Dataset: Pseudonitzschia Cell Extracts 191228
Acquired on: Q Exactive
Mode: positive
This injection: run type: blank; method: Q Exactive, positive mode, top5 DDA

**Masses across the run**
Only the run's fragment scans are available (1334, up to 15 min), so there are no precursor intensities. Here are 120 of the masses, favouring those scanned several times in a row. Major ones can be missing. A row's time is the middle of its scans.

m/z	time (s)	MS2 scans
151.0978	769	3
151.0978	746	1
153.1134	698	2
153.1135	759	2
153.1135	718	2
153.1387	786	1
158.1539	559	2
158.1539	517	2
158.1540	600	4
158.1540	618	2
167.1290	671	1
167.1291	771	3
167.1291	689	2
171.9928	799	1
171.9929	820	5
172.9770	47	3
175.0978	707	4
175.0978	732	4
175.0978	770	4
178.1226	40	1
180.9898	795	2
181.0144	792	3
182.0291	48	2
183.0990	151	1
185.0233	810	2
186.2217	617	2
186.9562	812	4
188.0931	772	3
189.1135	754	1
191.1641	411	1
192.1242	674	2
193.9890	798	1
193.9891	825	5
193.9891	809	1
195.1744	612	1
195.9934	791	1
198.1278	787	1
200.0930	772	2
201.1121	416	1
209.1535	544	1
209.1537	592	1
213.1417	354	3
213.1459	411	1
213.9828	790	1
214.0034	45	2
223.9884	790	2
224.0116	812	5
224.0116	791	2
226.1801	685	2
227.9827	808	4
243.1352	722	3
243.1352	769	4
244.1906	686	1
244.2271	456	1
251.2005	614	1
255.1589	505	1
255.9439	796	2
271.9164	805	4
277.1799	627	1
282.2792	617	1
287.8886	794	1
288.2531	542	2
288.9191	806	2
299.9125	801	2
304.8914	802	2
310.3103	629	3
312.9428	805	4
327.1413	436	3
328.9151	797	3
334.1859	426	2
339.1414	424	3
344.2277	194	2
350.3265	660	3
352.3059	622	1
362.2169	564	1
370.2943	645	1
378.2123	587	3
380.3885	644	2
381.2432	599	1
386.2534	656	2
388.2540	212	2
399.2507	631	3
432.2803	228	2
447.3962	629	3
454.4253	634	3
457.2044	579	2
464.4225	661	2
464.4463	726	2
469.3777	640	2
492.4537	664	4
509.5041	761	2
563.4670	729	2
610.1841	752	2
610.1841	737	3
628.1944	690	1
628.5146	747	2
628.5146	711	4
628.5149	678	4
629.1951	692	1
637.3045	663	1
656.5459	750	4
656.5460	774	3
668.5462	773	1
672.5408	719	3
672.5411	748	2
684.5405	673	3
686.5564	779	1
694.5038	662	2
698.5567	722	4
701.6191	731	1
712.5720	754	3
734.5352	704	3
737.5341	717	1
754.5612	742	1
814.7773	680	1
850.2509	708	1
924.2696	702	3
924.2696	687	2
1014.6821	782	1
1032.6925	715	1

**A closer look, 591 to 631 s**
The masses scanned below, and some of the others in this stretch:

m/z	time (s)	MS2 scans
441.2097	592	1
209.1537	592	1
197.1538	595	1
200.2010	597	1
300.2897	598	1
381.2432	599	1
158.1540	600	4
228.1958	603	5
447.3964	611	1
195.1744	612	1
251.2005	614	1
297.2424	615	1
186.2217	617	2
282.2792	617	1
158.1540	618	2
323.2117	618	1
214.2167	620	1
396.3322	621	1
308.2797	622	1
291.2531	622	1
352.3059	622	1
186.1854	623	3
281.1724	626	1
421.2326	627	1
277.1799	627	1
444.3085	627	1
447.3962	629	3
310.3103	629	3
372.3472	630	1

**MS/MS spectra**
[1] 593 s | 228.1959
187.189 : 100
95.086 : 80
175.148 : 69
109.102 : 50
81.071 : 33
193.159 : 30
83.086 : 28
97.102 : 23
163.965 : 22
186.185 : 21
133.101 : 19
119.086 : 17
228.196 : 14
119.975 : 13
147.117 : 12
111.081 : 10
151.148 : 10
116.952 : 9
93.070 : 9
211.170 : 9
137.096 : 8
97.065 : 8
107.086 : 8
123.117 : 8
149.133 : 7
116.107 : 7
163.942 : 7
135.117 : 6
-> Composition C13H26NO2+; not identified further. Confidence 1.00. Class: Fatty Acyls.
Peaks: 81.071: C6H9+ | 83.086: C6H11+ | 93.070: C7H9+ | 95.086: C7H11+ | 97.065: C6H9O+ | 97.102: C7H13+ | 107.086: C8H11+ | 109.102: C8H13+ | 111.081: C7H11O+ | 116.107: C6H14NO+ | 119.086: C9H11+ | 123.117: C9H15+ | 133.101: C10H13+ | 135.117: C10H15+ | 147.117: C11H15+ | 149.133: C11H17+ | 151.148: C11H19+ | 175.148: C13H19+ | 186.185: C11H24NO+ | 193.159: C13H21O+ | 211.170: C13H23O2+ | 228.196: precursor

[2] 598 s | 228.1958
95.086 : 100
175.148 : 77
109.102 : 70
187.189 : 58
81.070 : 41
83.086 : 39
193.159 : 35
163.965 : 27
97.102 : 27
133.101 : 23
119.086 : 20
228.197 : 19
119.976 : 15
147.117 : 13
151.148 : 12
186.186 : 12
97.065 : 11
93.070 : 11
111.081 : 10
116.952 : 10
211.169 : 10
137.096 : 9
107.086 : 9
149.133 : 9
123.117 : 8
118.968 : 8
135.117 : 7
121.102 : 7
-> Composition C13H26NO2+; not identified further. Confidence 1.00. Class: Fatty Acyls.
Peaks: 81.070: C6H9+ | 83.086: C6H11+ | 93.070: C7H9+ | 95.086: C7H11+ | 97.065: C6H9O+ | 97.102: C7H13+ | 107.086: C8H11+ | 109.102: C8H13+ | 111.081: C7H11O+ | 119.086: C9H11+ | 121.102: C9H13+ | 123.117: C9H15+ | 133.101: C10H13+ | 135.117: C10H15+ | 147.117: C11H15+ | 149.133: C11H17+ | 151.148: C11H19+ | 175.148: C13H19+ | 186.186: C11H24NO+ | 193.159: C13H21O+ | 211.169: C13H23O2+ | 228.197: precursor

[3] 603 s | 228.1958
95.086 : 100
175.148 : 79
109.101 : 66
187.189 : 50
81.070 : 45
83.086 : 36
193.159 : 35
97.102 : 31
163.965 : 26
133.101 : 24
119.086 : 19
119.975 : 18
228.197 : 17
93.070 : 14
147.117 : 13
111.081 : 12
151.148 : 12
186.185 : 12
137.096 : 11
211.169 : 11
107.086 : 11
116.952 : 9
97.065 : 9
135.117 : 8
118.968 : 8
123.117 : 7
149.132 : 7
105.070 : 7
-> Composition C13H26NO2+; not identified further. Confidence 1.00. Class: Fatty Acyls.
Peaks: 81.070: C6H9+ | 83.086: C6H11+ | 93.070: C7H9+ | 95.086: C7H11+ | 97.065: C6H9O+ | 97.102: C7H13+ | 105.070: C8H9+ | 107.086: C8H11+ | 109.101: C8H13+ | 111.081: C7H11O+ | 119.086: C9H11+ | 123.117: C9H15+ | 133.101: C10H13+ | 135.117: C10H15+ | 147.117: C11H15+ | 149.132: C11H17+ | 151.148: C11H19+ | 175.148: C13H19+ | 186.185: C11H24NO+ | 193.159: C13H21O+ | 211.169: C13H23O2+ | 228.197: precursor

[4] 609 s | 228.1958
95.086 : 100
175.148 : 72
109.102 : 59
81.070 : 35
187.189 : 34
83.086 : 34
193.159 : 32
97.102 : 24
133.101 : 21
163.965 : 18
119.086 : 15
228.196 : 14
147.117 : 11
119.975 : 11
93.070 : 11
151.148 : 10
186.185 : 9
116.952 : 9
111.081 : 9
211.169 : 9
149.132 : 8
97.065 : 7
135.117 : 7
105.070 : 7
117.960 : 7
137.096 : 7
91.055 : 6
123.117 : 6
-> Composition C13H26NO2+; not identified further. Confidence 1.00.
Peaks: 81.070: C6H9+ | 83.086: C6H11+ | 91.055: C7H7+ | 93.070: C7H9+ | 95.086: C7H11+ | 97.065: C6H9O+ | 97.102: C7H13+ | 105.070: C8H9+ | 109.102: C8H13+ | 111.081: C7H11O+ | 119.086: C9H11+ | 123.117: C9H15+ | 133.101: C10H13+ | 135.117: C10H15+ | 147.117: C11H15+ | 149.132: C11H17+ | 151.148: C11H19+ | 175.148: C13H19+ | 186.185: C11H24NO+ | 193.159: C13H21O+ | 211.169: C13H23O2+ | 228.196: precursor

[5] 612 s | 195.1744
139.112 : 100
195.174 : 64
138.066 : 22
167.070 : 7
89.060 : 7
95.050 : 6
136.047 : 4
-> Ion C13H23O+, likely [M+H]+ of C13H22O; structure open. Confidence 0.88.
Peaks: 95.050: C6H7O+ | 139.112: C9H15O+ | 195.174: precursor

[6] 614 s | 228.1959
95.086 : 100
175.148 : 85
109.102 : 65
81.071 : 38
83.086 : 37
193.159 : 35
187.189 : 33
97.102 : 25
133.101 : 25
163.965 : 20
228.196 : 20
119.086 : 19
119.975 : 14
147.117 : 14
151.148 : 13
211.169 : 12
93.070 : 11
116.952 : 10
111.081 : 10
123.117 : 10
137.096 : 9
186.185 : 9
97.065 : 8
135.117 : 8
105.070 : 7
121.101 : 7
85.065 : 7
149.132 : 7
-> Composition C13H26NO2+; not identified further. Confidence 1.00.
Peaks: 81.071: C6H9+ | 83.086: C6H11+ | 85.065: C5H9O+ | 93.070: C7H9+ | 95.086: C7H11+ | 97.065: C6H9O+ | 97.102: C7H13+ | 105.070: C8H9+ | 109.102: C8H13+ | 111.081: C7H11O+ | 119.086: C9H11+ | 121.101: C9H13+ | 123.117: C9H15+ | 133.101: C10H13+ | 135.117: C10H15+ | 147.117: C11H15+ | 149.132: C11H17+ | 151.148: C11H19+ | 175.148: C13H19+ | 186.185: C11H24NO+ | 193.159: C13H21O+ | 211.169: C13H23O2+ | 228.196: precursor

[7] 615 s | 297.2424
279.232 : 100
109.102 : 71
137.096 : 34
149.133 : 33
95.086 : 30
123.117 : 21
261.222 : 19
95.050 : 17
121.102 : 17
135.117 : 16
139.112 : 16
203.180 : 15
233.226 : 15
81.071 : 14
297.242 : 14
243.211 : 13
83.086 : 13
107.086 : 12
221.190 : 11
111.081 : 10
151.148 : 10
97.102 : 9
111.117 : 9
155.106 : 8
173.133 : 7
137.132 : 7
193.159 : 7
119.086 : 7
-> Ion C18H33O3+, likely [M+H]+ of C18H32O3; structure open. Confidence 0.76.
Peaks: 81.071: C6H9+ | 83.086: C6H11+ | 95.050: C6H7O+ | 95.086: C7H11+ | 97.102: C7H13+ | 107.086: C8H11+ | 109.102: C8H13+ | 111.081: C7H11O+ | 111.117: C8H15+ | 119.086: C9H11+ | 121.102: C9H13+ | 123.117: C9H15+ | 135.117: C10H15+ | 137.096: C9H13O+ | 137.132: C10H17+ | 139.112: C9H15O+ | 149.133: C11H17+ | 151.148: C11H19+ | 155.106: C9H15O2+ | 193.159: C13H21O+ | 203.180: C15H23+ | 221.190: C15H25O+ | 233.226: C17H29+ | 243.211: C18H27+ | 261.222: C18H29O+ | 297.242: precursor

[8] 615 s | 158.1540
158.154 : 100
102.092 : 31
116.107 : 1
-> Ion C9H20NO+, likely [M+H]+ of C9H19NO; structure open. Confidence 0.97.
Candidates for C9H19NO [M+H]+, with the chance of each: N-(2-methylpropyl)pentanamide, CCCCC(=O)NCC(C)C, p=0.14 | not listed, p=0.86
Peaks: 102.092: C5H12NO+ | 158.154: precursor

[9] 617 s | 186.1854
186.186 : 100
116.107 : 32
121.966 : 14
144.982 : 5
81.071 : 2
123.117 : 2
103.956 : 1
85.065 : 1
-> Ion C11H24NO+, likely [M+H]+ of C11H23NO; structure open. Confidence 0.97.
Candidates for C11H23NO [M+H]+, with the chance of each: 4-methyl-N-(2-methylbutyl)pentanamide, CCC(C)CNC(=O)CCC(C)C, p=0.18 | CCC(C)CNC(=O)C(C)C(C)C (in silico), p=0.07 | N-[(2S)-2-methylbutyl]hexanamide, CCCCCC(=O)NCC(C)CC, p=0.03 | not listed, p=0.72
Peaks: 81.071: C6H9+ | 116.107: C6H14NO+ | 123.117: C9H15+ | 186.186: precursor

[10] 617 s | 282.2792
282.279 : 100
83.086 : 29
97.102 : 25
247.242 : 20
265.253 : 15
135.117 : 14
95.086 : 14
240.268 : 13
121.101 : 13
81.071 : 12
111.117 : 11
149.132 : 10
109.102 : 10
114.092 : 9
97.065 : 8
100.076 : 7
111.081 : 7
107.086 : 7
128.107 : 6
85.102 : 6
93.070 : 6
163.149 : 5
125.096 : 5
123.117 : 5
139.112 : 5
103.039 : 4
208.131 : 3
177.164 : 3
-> A weak lead: FA 18:1 amide, C18H35NO, [M+H]+. Confidence 0.63.
Peaks: 81.071: C6H9+ | 83.086: C6H11+ | 85.102: C6H13+ | 93.070: C7H9+ | 95.086: C7H11+ | 97.065: C6H9O+ | 97.102: C7H13+ | 100.076: C5H10NO+ | 107.086: C8H11+ | 109.102: C8H13+ | 111.081: C7H11O+ | 111.117: C8H15+ | 114.092: C6H12NO+ | 121.101: C9H13+ | 123.117: C9H15+ | 125.096: C8H13O+ | 128.107: C7H14NO+ | 135.117: C10H15+ | 139.112: C9H15O+ | 149.132: C11H17+ | 240.268: C16H34N+ | 265.253: C18H33O+ | 282.279: precursor

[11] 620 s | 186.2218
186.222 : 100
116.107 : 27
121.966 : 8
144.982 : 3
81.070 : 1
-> Ion formula probably C12H28N+.

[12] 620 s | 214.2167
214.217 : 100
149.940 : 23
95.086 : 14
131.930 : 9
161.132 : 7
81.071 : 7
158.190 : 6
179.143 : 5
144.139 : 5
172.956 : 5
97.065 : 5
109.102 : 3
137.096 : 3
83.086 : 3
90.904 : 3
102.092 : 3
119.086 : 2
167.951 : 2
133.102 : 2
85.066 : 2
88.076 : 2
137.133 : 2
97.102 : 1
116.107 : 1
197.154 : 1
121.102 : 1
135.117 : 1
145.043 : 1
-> Ion formula probably C13H28NO+.

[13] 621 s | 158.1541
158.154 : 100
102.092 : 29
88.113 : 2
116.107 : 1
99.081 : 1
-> Ion C9H20NO+, likely [M+H]+ of C9H19NO; structure open. Confidence 0.95.
Candidates for C9H19NO [M+H]+, with the chance of each: N-(2-methylpropyl)pentanamide, CCCCC(=O)NCC(C)C, p=0.12 | not listed, p=0.88
Peaks: 88.113: C5H14N+ | 99.081: C6H11O+ | 102.092: C5H12NO+ | 116.107: C6H14NO+ | 158.154: precursor

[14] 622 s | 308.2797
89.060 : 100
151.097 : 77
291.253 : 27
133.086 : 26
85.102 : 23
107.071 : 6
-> [M+NH4]+ of C16H34O4; a weak lead is 2-[2-(2-decoxyethoxy)ethoxy]ethanol, CCCCCCCCCCOCCOCCOCCO or something close to it. Confidence 0.56.
Peaks: 85.102: C6H13+ | 107.071: C4H11O3+ | 151.097: C6H15O4+ | 291.253: C16H35O4+

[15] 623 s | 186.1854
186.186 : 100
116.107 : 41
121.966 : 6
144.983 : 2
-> Ion C11H24NO+, likely [M+H]+ of C11H23NO; structure open. Confidence 0.98.
Candidates for C11H23NO [M+H]+, with the chance of each: 4-methyl-N-(2-methylbutyl)pentanamide, CCC(C)CNC(=O)CCC(C)C, p=0.18 | CCC(C)CNC(=O)C(C)C(C)C (in silico), p=0.07 | N-[(2S)-2-methylbutyl]hexanamide, CCCCCC(=O)NCC(C)CC, p=0.03 | not listed, p=0.72
Peaks: 116.107: C6H14NO+ | 186.186: precursor

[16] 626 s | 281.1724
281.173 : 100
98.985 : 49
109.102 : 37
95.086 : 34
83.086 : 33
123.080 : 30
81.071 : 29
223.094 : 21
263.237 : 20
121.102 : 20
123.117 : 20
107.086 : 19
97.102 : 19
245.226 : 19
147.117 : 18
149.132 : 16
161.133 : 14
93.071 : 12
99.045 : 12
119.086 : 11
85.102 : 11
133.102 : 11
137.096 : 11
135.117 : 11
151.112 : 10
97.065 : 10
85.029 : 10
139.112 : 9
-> Ion C14H26NaO4+, likely [M+Na]+ of C14H26O4; structure open. Confidence 0.76.
Peaks: 81.071: C6H9+ | 83.086: C6H11+ | 85.029: C4H5O2+ | 85.102: C6H13+ | 93.071: C7H9+ | 95.086: C7H11+ | 97.065: C6H9O+ | 97.102: C7H13+ | 99.045: C5H7O2+ | 107.086: C8H11+ | 109.102: C8H13+ | 119.086: C9H11+ | 121.102: C9H13+ | 123.080: C8H11O+ | 123.117: C9H15+ | 133.102: C10H13+ | 135.117: C10H15+ | 137.096: C9H13O+ | 139.112: C9H15O+ | 147.117: C11H15+ | 149.132: C11H17+ | 151.112: C10H15O+ | 161.133: C12H17+ | 223.094: C10H16NaO4+ | 281.173: precursor

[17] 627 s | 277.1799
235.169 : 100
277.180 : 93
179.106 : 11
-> Ion C17H25O3+, likely [M+H]+ of C17H24O3; structure open. Confidence 0.74.
Candidates for C17H24O3 [M+H]+, with the chance of each: (3,6-ditert-butyl-2-formylphenyl) acetate, CC(=O)Oc1c(C(C)(C)C)ccc(C(C)(C)C)c1C=O, p=0.09 | (2,6-ditert-butyl-4-formylphenyl) acetate, CC(=O)Oc1c(C(C)(C)C)cc(C=O)cc1C(C)(C)C, p=0.04 | CC(=O)OC=C1C=C(C(C)(C)C)C(=O)C(C(C)(C)C)=C1, p=0.03 | not listed, p=0.84
Peaks: 179.106: C11H15O2+ | 235.169: C15H23O2+ | 277.180: precursor

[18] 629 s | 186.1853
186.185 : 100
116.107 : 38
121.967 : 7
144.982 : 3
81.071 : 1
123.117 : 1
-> Ion C11H24NO+, likely [M+H]+ of C11H23NO; structure open. Confidence 0.98.
Candidates for C11H23NO [M+H]+, with the chance of each: 4-methyl-N-(2-methylbutyl)pentanamide, CCC(C)CNC(=O)CCC(C)C, p=0.18 | CCC(C)CNC(=O)C(C)C(C)C (in silico), p=0.07 | N-[(2S)-2-methylbutyl]hexanamide, CCCCCC(=O)NCC(C)CC, p=0.03 | not listed, p=0.72
Peaks: 116.107: C6H14NO+ | 186.185: precursor

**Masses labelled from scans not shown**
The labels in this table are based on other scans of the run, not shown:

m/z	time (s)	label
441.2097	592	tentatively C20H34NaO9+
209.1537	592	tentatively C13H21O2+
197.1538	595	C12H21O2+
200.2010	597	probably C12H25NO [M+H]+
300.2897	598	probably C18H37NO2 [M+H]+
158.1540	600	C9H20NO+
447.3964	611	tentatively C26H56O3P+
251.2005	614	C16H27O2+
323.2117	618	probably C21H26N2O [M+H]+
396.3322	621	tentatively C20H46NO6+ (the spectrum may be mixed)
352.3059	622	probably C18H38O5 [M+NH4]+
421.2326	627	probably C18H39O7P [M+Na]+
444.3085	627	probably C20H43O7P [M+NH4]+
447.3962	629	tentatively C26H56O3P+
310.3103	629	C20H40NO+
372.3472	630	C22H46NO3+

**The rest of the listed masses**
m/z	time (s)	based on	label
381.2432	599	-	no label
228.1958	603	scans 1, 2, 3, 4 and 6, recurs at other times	C13H26NO2+ (perhaps background, or a peak's tail)
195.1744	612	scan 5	probably C13H22O [M+H]+
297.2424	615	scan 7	probably C18H32O3 [M+H]+
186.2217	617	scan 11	tentatively C12H28N+
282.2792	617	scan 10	tentatively FA 18:1 amide, C18H35NO [M+H]+, usually a lab contaminant
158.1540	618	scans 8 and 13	probably C9H19NO [M+H]+
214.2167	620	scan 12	tentatively C13H28NO+
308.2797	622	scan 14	tentatively 2-[2-(2-decoxyethoxy)ethoxy]ethanol or an isomer, C16H34O4 [M+NH4]+, usually a lab contaminant
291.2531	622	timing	probably [M+H]+ of the molecule that gives 308.2797 (tentatively 2-[2-(2-decoxyethoxy)ethoxy]ethanol or an isomer), usually a lab contaminant
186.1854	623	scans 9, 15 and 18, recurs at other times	probably C11H23NO [M+H]+ (perhaps background, or a peak's tail)
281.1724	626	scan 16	probably C14H26O4 [M+Na]+
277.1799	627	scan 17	probably C17H24O3 [M+H]+

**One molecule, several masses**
- At 622 s, 2 masses probably come from one molecule, tentatively 2-[2-(2-decoxyethoxy)ethoxy]ethanol or an isomer (C16H34O4), usually a lab contaminant: 308.2797 [M+NH4]+ and 291.2531 [M+H]+.